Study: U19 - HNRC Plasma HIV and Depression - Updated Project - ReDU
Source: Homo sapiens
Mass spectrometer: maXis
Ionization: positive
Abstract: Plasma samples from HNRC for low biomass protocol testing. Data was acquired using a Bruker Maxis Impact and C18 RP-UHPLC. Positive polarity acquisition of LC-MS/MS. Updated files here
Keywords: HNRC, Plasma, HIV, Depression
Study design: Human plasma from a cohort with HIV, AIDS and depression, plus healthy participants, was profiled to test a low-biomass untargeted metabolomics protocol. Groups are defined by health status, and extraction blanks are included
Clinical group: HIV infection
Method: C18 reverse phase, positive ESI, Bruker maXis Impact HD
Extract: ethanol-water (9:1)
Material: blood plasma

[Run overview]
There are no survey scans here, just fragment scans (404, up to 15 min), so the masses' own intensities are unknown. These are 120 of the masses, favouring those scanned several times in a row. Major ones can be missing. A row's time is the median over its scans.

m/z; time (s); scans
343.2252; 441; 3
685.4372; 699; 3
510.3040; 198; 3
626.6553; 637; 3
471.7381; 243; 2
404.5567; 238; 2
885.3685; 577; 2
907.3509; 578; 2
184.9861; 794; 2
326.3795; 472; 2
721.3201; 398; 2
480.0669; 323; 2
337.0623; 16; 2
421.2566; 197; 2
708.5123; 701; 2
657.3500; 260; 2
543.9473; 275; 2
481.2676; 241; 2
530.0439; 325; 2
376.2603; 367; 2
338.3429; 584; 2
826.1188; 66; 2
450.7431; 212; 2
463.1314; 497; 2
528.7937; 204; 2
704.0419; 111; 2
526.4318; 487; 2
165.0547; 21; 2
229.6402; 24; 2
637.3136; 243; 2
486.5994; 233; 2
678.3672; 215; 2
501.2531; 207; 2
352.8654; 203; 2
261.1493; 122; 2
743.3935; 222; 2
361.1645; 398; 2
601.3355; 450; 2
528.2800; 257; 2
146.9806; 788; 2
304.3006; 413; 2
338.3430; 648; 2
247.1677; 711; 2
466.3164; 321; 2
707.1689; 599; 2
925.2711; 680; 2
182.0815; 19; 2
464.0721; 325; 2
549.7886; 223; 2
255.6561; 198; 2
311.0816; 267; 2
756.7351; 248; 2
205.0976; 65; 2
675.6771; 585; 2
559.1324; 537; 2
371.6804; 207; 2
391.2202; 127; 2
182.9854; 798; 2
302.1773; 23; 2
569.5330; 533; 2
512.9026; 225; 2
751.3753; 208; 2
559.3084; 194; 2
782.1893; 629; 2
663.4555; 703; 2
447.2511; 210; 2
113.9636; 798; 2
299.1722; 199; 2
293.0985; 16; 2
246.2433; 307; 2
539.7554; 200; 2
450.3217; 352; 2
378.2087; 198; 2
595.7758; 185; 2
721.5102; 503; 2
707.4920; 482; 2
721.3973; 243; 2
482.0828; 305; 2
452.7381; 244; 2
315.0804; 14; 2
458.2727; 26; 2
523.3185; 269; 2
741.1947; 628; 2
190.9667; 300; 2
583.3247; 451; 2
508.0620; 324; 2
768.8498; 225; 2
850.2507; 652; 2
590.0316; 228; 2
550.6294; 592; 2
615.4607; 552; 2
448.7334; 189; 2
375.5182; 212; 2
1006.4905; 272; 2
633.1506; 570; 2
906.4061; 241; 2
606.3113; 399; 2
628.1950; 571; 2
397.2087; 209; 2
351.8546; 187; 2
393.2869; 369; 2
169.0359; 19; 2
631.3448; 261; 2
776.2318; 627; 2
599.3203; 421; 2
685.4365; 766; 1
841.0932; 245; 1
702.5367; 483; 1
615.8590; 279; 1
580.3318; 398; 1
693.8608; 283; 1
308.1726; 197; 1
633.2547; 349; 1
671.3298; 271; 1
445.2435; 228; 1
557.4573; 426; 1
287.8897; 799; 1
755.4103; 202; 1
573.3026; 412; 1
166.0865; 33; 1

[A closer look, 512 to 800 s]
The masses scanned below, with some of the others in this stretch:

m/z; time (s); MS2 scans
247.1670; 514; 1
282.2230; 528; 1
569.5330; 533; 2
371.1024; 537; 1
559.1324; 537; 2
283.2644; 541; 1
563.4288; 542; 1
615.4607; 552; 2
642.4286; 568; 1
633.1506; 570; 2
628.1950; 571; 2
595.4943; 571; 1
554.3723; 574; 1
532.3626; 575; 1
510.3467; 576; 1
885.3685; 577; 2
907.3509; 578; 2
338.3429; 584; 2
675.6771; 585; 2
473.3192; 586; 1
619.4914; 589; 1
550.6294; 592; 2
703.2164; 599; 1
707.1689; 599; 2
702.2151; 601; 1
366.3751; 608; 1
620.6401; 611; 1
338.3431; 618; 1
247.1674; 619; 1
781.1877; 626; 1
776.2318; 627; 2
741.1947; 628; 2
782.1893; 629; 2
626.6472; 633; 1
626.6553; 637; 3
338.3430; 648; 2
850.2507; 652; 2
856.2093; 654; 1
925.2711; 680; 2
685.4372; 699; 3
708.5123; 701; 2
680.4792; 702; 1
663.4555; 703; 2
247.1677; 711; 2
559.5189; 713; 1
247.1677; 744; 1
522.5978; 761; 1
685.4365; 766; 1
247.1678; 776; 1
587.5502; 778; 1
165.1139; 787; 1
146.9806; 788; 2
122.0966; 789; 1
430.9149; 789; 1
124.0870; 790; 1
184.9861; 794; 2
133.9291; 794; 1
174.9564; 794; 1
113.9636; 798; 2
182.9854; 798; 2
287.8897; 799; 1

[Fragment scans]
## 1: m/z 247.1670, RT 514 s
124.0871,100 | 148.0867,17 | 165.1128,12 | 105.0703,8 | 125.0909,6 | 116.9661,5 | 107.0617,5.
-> Best ion formula, uncertain: C12H19N6+.

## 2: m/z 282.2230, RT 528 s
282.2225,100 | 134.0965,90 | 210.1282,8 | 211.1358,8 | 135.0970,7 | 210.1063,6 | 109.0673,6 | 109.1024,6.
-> Tentatively N-phenyl-4-(2,4,4-trimethylpentan-2-yl)aniline, CC(C)(C)CC(C)(C)c1ccc(Nc2ccccc2)cc1 (C20H27N, [M+H]+). Likely class: Benzene and substituted derivatives.
Possible structures for C20H27N [M+H]+ (probability): 57% N-phenyl-4-(2,4,4-trimethylpentan-2-yl)aniline, CC(C)(C)CC(C)(C)c1ccc(Nc2ccccc2)cc1; 10% DBDPA, CC(C)(C)c1ccc(Nc2ccc(C(C)(C)C)cc2)cc1; 6% 4-(2-methylheptan-2-yl)-N-phenylaniline, CCCCCC(C)(C)c1ccc(Nc2ccccc2)cc1; 27% not listed

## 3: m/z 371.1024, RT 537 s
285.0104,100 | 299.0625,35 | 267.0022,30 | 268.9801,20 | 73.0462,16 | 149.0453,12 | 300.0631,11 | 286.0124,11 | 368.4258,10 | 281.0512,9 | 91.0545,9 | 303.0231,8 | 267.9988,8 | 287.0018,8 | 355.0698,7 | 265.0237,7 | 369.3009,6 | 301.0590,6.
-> Likely siloxane background ion.

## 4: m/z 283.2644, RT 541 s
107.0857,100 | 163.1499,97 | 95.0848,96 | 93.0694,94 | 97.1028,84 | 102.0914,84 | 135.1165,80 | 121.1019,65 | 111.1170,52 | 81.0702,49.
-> Peaks explained: 135.1165 C10H15+, 107.0857 C8H11+, 95.0848 C7H11+, 93.0694 C7H9+. Ion C18H35O2+, likely [M+H]+ of C18H34O2; structure open.

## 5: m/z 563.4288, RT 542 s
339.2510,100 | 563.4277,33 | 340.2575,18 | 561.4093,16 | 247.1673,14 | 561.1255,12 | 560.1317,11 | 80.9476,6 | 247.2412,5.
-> Best ion formula, uncertain: C32H60NaO6+.

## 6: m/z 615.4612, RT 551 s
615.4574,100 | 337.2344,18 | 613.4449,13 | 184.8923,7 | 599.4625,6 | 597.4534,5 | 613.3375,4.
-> Ion C36H64NaO6+, likely [M+Na]+ of C36H64O6; structure open.

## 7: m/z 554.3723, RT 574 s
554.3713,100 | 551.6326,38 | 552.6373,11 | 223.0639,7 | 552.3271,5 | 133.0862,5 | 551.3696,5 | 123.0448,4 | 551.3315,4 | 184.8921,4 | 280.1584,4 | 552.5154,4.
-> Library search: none. No confident formula. By mass alone: 133.0862 C6H13O3+, 123.0448 C7H7O2+.

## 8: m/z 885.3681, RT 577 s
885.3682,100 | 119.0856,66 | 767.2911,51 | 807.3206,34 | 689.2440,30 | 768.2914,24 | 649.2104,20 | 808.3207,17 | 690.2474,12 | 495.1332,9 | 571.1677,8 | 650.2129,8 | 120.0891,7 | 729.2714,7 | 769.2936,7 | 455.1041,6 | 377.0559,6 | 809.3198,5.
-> Tentatively CC(C)(c1ccccc1)c1ccc(OP2(=O)OCC3(CO2)COP(=O)(Oc2ccc(C(C)(C)c4ccccc4)cc2C(C)(C)c2ccccc2)OC3)c(C(C)(C)c2ccccc2)c1 (C53H58O8P2, [M+H]+).
Possible structures for C53H58O8P2 [M+H]+ (probability): 55% CC(C)(c1ccccc1)c1ccc(OP2(=O)OCC3(CO2)COP(=O)(Oc2ccc(C(C)(C)c4ccccc4)cc2C(C)(C)c2ccccc2)OC3)c(C(C)(C)c2ccccc2)c1; 45% not listed

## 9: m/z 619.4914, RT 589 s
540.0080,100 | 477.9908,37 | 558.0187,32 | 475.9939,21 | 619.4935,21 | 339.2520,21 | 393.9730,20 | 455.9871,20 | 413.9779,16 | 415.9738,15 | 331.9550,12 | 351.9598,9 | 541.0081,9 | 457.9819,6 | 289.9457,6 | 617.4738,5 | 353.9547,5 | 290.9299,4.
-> Best ion formula, uncertain: C36H68NaO6+. This ion alone may not settle the call. Much of the strong signal is not assigned to this ion.

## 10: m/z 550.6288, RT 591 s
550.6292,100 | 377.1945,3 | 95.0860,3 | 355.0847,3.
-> Best ion formula, uncertain: C38H80N+.

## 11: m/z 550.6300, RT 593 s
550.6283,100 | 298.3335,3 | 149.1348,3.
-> Best ion formula, uncertain: C38H80N+. A better scan would help confirm this.

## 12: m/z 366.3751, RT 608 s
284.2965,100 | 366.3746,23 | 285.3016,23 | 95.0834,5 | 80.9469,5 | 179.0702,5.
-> Ion formula C24H48NO+; adduct and structure open. A better scan would help confirm this.

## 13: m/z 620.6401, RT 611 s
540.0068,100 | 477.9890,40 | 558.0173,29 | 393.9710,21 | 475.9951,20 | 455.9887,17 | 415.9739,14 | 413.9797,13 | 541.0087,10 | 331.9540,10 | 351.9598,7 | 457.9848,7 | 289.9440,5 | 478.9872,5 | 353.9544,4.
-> Likely inorganic or metal-containing ion. A better scan would help confirm this.

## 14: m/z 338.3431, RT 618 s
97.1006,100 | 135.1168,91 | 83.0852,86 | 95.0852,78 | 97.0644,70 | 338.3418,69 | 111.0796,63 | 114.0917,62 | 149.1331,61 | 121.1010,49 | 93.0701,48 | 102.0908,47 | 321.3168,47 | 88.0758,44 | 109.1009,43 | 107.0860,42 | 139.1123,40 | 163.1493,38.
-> Ion C22H44NO+, likely [M+H]+ of C22H43NO; structure open.

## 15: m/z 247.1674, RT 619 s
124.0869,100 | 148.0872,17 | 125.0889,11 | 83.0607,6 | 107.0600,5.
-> Best ion formula, uncertain: C12H19N6+.

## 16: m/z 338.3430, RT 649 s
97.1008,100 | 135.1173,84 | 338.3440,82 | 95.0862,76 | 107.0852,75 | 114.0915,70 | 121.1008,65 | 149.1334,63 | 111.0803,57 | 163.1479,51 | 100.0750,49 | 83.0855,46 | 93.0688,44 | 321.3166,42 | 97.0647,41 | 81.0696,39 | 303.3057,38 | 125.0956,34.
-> Ion C22H44NO+, likely [M+H]+ of C22H43NO; structure open.

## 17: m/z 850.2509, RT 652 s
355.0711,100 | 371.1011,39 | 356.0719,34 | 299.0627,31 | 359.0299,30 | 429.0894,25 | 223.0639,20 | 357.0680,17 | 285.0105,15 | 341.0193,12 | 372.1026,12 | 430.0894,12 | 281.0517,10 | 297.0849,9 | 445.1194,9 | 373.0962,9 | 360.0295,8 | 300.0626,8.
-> Likely siloxane background ion.

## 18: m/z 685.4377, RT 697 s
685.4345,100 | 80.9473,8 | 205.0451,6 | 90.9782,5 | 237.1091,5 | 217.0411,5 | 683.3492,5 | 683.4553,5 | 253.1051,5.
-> Best ion formula, uncertain: C42H63NaO4P+. This ion alone may not settle the call.

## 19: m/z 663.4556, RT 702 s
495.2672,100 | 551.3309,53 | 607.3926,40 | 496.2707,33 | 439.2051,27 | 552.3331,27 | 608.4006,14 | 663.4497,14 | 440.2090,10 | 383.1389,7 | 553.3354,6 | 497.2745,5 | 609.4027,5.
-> [M+H]+, C42H63O4P, CC(C)(C)c1ccc(OP(=O)(Oc2ccc(C(C)(C)C)cc2C(C)(C)C)Oc2ccc(C(C)(C)C)cc2C(C)(C)C)c(C(C)(C)C)c1, Tris(2,4-di-tert-butylphenyl)phosphate [level 2] No standard was run, so an isomer is possible.

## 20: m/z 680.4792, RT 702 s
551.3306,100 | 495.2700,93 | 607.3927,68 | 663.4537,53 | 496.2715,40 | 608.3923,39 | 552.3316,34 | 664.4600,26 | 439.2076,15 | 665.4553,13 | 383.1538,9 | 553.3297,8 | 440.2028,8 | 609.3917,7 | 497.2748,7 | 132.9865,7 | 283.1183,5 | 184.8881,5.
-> Elutes with scan 19, and together they fit one molecule, C42H63O4P, as [M+H]+ there and [M+NH4]+ here. [M+NH4]+ of C42H63O4P, probably Tris(2,4-di-tert-butylphenyl)phosphate, CC(C)(C)c1ccc(OP(=O)(Oc2ccc(C(C)(C)C)cc2C(C)(C)C)Oc2ccc(C(C)(C)C)cc2C(C)(C)C)c(C(C)(C)C)c1.
Possible structures for C42H63O4P [M+NH4]+ (probability): 75% Tris(2,4-di-tert-butylphenyl)phosphate, CC(C)(C)c1ccc(OP(=O)(Oc2ccc(C(C)(C)C)cc2C(C)(C)C)Oc2ccc(C(C)(C)C)cc2C(C)(C)C)c(C(C)(C)C)c1; 25% not listed

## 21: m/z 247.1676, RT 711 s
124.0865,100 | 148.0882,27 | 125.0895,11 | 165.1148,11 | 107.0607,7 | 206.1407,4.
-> Best ion formula, uncertain: C12H19N6+. The call may need more than this one scan.

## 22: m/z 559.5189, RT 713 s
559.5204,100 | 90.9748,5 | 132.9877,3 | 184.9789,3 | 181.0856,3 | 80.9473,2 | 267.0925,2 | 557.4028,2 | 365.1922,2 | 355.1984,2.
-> Ion formula C34H68N2NaO2+; adduct and structure open. This ion alone may not settle the call.

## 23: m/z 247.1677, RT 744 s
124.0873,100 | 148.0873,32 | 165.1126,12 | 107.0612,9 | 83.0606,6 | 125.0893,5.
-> Best ion formula, uncertain: C12H19N6+.

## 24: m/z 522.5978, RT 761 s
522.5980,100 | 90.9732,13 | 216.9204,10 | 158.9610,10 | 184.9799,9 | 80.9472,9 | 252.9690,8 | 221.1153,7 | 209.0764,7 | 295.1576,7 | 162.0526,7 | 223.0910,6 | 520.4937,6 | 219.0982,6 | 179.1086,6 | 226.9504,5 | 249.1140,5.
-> Best ion formula, uncertain: C36H76N+. A better scan would help confirm this.

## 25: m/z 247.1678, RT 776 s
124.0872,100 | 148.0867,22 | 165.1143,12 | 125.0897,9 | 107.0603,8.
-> Best ion formula, uncertain: C12H19N6+.

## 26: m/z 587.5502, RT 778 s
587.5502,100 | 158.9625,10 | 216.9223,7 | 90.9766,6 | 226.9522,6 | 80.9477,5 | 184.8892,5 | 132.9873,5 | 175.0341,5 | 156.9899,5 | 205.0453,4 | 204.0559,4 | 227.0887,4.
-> Likely inorganic or metal-containing ion. A better scan would help confirm this.

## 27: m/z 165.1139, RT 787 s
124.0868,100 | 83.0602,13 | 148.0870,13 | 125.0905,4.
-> Ion formula C8H13N4+; adduct and structure open. A better scan would help confirm this.

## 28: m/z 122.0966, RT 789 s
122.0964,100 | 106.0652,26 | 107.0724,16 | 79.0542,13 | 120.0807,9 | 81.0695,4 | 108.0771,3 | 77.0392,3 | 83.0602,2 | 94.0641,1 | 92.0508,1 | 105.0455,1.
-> Assigned ions: 106.0652 C7H8N+, 81.0695 C6H9+, 79.0542 C6H7+. Ion C8H12N+, likely [M+H]+ of C8H11N; structure open.
Possible structures for C8H11N [M+H]+ (probability): 21% 2,4,6-Trimethylpyridine, Cc1cc(C)nc(C)c1; 4% 3,5-Xylidine, Cc1cc(C)cc(N)c1; 3% 2,3-Xylidine, Cc1cccc(N)c1C; 3% 2,4-Dimethylaniline, Cc1ccc(N)c(C)c1; 69% not listed

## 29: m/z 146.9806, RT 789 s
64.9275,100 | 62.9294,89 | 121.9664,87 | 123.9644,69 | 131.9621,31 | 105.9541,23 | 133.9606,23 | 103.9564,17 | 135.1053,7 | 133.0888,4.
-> Likely inorganic or metal-containing ion.

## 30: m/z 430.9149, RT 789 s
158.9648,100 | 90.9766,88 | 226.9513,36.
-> Likely salt cluster ion.

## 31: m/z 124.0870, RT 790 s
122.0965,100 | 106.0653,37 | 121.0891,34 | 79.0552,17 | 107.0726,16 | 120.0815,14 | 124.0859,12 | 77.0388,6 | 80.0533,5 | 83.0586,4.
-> Ion formula C6H10N3+; adduct and structure open. Possibly formed in the source. Much of the strong signal is not assigned to this ion.

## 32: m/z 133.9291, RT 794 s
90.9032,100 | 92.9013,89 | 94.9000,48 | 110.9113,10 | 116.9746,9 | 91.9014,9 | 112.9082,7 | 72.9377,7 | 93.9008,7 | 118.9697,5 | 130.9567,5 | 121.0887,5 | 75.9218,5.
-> Likely inorganic or metal-containing ion.

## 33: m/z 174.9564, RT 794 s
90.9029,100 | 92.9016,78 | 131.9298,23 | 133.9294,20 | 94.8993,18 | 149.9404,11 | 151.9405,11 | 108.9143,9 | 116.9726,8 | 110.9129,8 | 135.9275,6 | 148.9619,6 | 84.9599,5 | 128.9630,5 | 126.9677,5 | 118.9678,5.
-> Likely inorganic or metal-containing ion.

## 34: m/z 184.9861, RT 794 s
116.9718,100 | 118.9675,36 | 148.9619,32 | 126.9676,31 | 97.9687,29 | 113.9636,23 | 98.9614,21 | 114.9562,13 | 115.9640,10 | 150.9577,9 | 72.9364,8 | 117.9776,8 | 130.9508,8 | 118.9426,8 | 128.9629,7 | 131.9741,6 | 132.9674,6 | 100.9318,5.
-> Likely inorganic or metal-containing ion.

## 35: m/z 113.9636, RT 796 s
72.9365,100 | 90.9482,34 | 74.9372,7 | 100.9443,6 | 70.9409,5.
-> Likely inorganic or metal-containing ion.

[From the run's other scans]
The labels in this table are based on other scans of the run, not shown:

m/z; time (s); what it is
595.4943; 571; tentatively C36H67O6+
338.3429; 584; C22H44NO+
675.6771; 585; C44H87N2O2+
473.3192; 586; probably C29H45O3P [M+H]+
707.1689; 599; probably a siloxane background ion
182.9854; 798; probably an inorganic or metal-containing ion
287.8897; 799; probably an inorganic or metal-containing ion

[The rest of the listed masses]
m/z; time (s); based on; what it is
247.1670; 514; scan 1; tentatively C12H19N6+
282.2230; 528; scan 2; tentatively N-phenyl-4-(2,4,4-trimethylpentan-2-yl)aniline, C20H27N [M+H]+, usually a lab contaminant
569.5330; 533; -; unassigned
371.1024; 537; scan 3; probably a siloxane background ion
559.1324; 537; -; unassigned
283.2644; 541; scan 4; probably C18H34O2 [M+H]+
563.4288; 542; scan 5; tentatively C32H60NaO6+
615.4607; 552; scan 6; probably C36H64O6 [M+Na]+
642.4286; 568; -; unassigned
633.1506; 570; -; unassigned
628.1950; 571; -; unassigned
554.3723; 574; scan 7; unassigned
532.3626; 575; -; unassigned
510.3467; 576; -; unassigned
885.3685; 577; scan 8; tentatively CC(C)(c1ccccc1)c1ccc(OP2(=O)OCC3(CO2)COP(=O)(Oc2ccc(C(C)(C)c4ccccc4)cc2C(C)(C)c2ccccc2)OC3)c(C(C)(C)c2ccccc2)c1, C53H58O8P2 [M+H]+, usually a lab contaminant
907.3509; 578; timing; probably [M+Na]+ of the molecule that gives 885.3685 (C53H58O8P2), usually a lab contaminant
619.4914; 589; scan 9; tentatively C36H68NaO6+ (the spectrum may be mixed)
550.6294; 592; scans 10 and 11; tentatively C38H80N+
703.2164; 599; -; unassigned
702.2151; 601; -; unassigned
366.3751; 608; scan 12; probably C24H48NO+
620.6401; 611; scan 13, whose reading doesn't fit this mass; unassigned
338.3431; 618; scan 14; probably C22H43NO [M+H]+
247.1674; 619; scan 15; tentatively C12H19N6+
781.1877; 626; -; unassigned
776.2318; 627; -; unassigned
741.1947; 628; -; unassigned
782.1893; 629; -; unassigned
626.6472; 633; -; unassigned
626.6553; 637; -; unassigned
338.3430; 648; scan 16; probably C22H43NO [M+H]+
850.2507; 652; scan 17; probably a siloxane background ion
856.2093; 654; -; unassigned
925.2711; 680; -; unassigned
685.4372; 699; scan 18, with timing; probably [M+Na]+ of the molecule that gives 663.4555 (putatively Tris(2,4-di-tert-butylphenyl)phosphate), usually a lab contaminant
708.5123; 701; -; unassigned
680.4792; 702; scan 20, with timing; probably [M+NH4]+ of the molecule that gives 663.4555 (putatively Tris(2,4-di-tert-butylphenyl)phosphate), usually a lab contaminant
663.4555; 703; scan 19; putatively Tris(2,4-di-tert-butylphenyl)phosphate, C42H63O4P [M+H]+, usually a lab contaminant
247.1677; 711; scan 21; tentatively C12H19N6+
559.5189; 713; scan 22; probably C34H68N2NaO2+
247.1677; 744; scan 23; tentatively C12H19N6+
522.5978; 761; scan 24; tentatively C36H76N+
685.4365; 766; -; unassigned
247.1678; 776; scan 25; tentatively C12H19N6+
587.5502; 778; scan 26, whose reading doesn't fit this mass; unassigned
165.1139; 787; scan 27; probably C8H13N4+
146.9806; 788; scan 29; probably an inorganic or metal-containing ion
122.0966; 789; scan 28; probably C8H11N [M+H]+
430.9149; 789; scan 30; probably a salt cluster ion
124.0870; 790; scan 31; probably C6H10N3+ (the spectrum may be mixed)
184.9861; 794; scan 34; probably an inorganic or metal-containing ion
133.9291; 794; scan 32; probably an inorganic or metal-containing ion
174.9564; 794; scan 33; probably an inorganic or metal-containing ion
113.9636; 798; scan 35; probably an inorganic or metal-containing ion

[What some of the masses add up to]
- At 577 s, 2 masses probably come from one molecule, tentatively CC(C)(c1ccccc1)c1ccc(OP2(=O)OCC3(CO2)COP(=O)(Oc2ccc(C(C)(C)c4ccccc4)cc2C(C)(C)c2ccccc2)OC3)c(C(C)(C)c2ccccc2)c1 (C53H58O8P2), usually a lab contaminant: 885.3685 [M+H]+ and 907.3509 [M+Na]+.
- At 703 s, 3 masses probably come from one molecule, putatively Tris(2,4-di-tert-butylphenyl)phosphate (C42H63O4P), usually a lab contaminant: 663.4555 [M+H]+, 685.4372 [M+Na]+ and 680.4792 [M+NH4]+.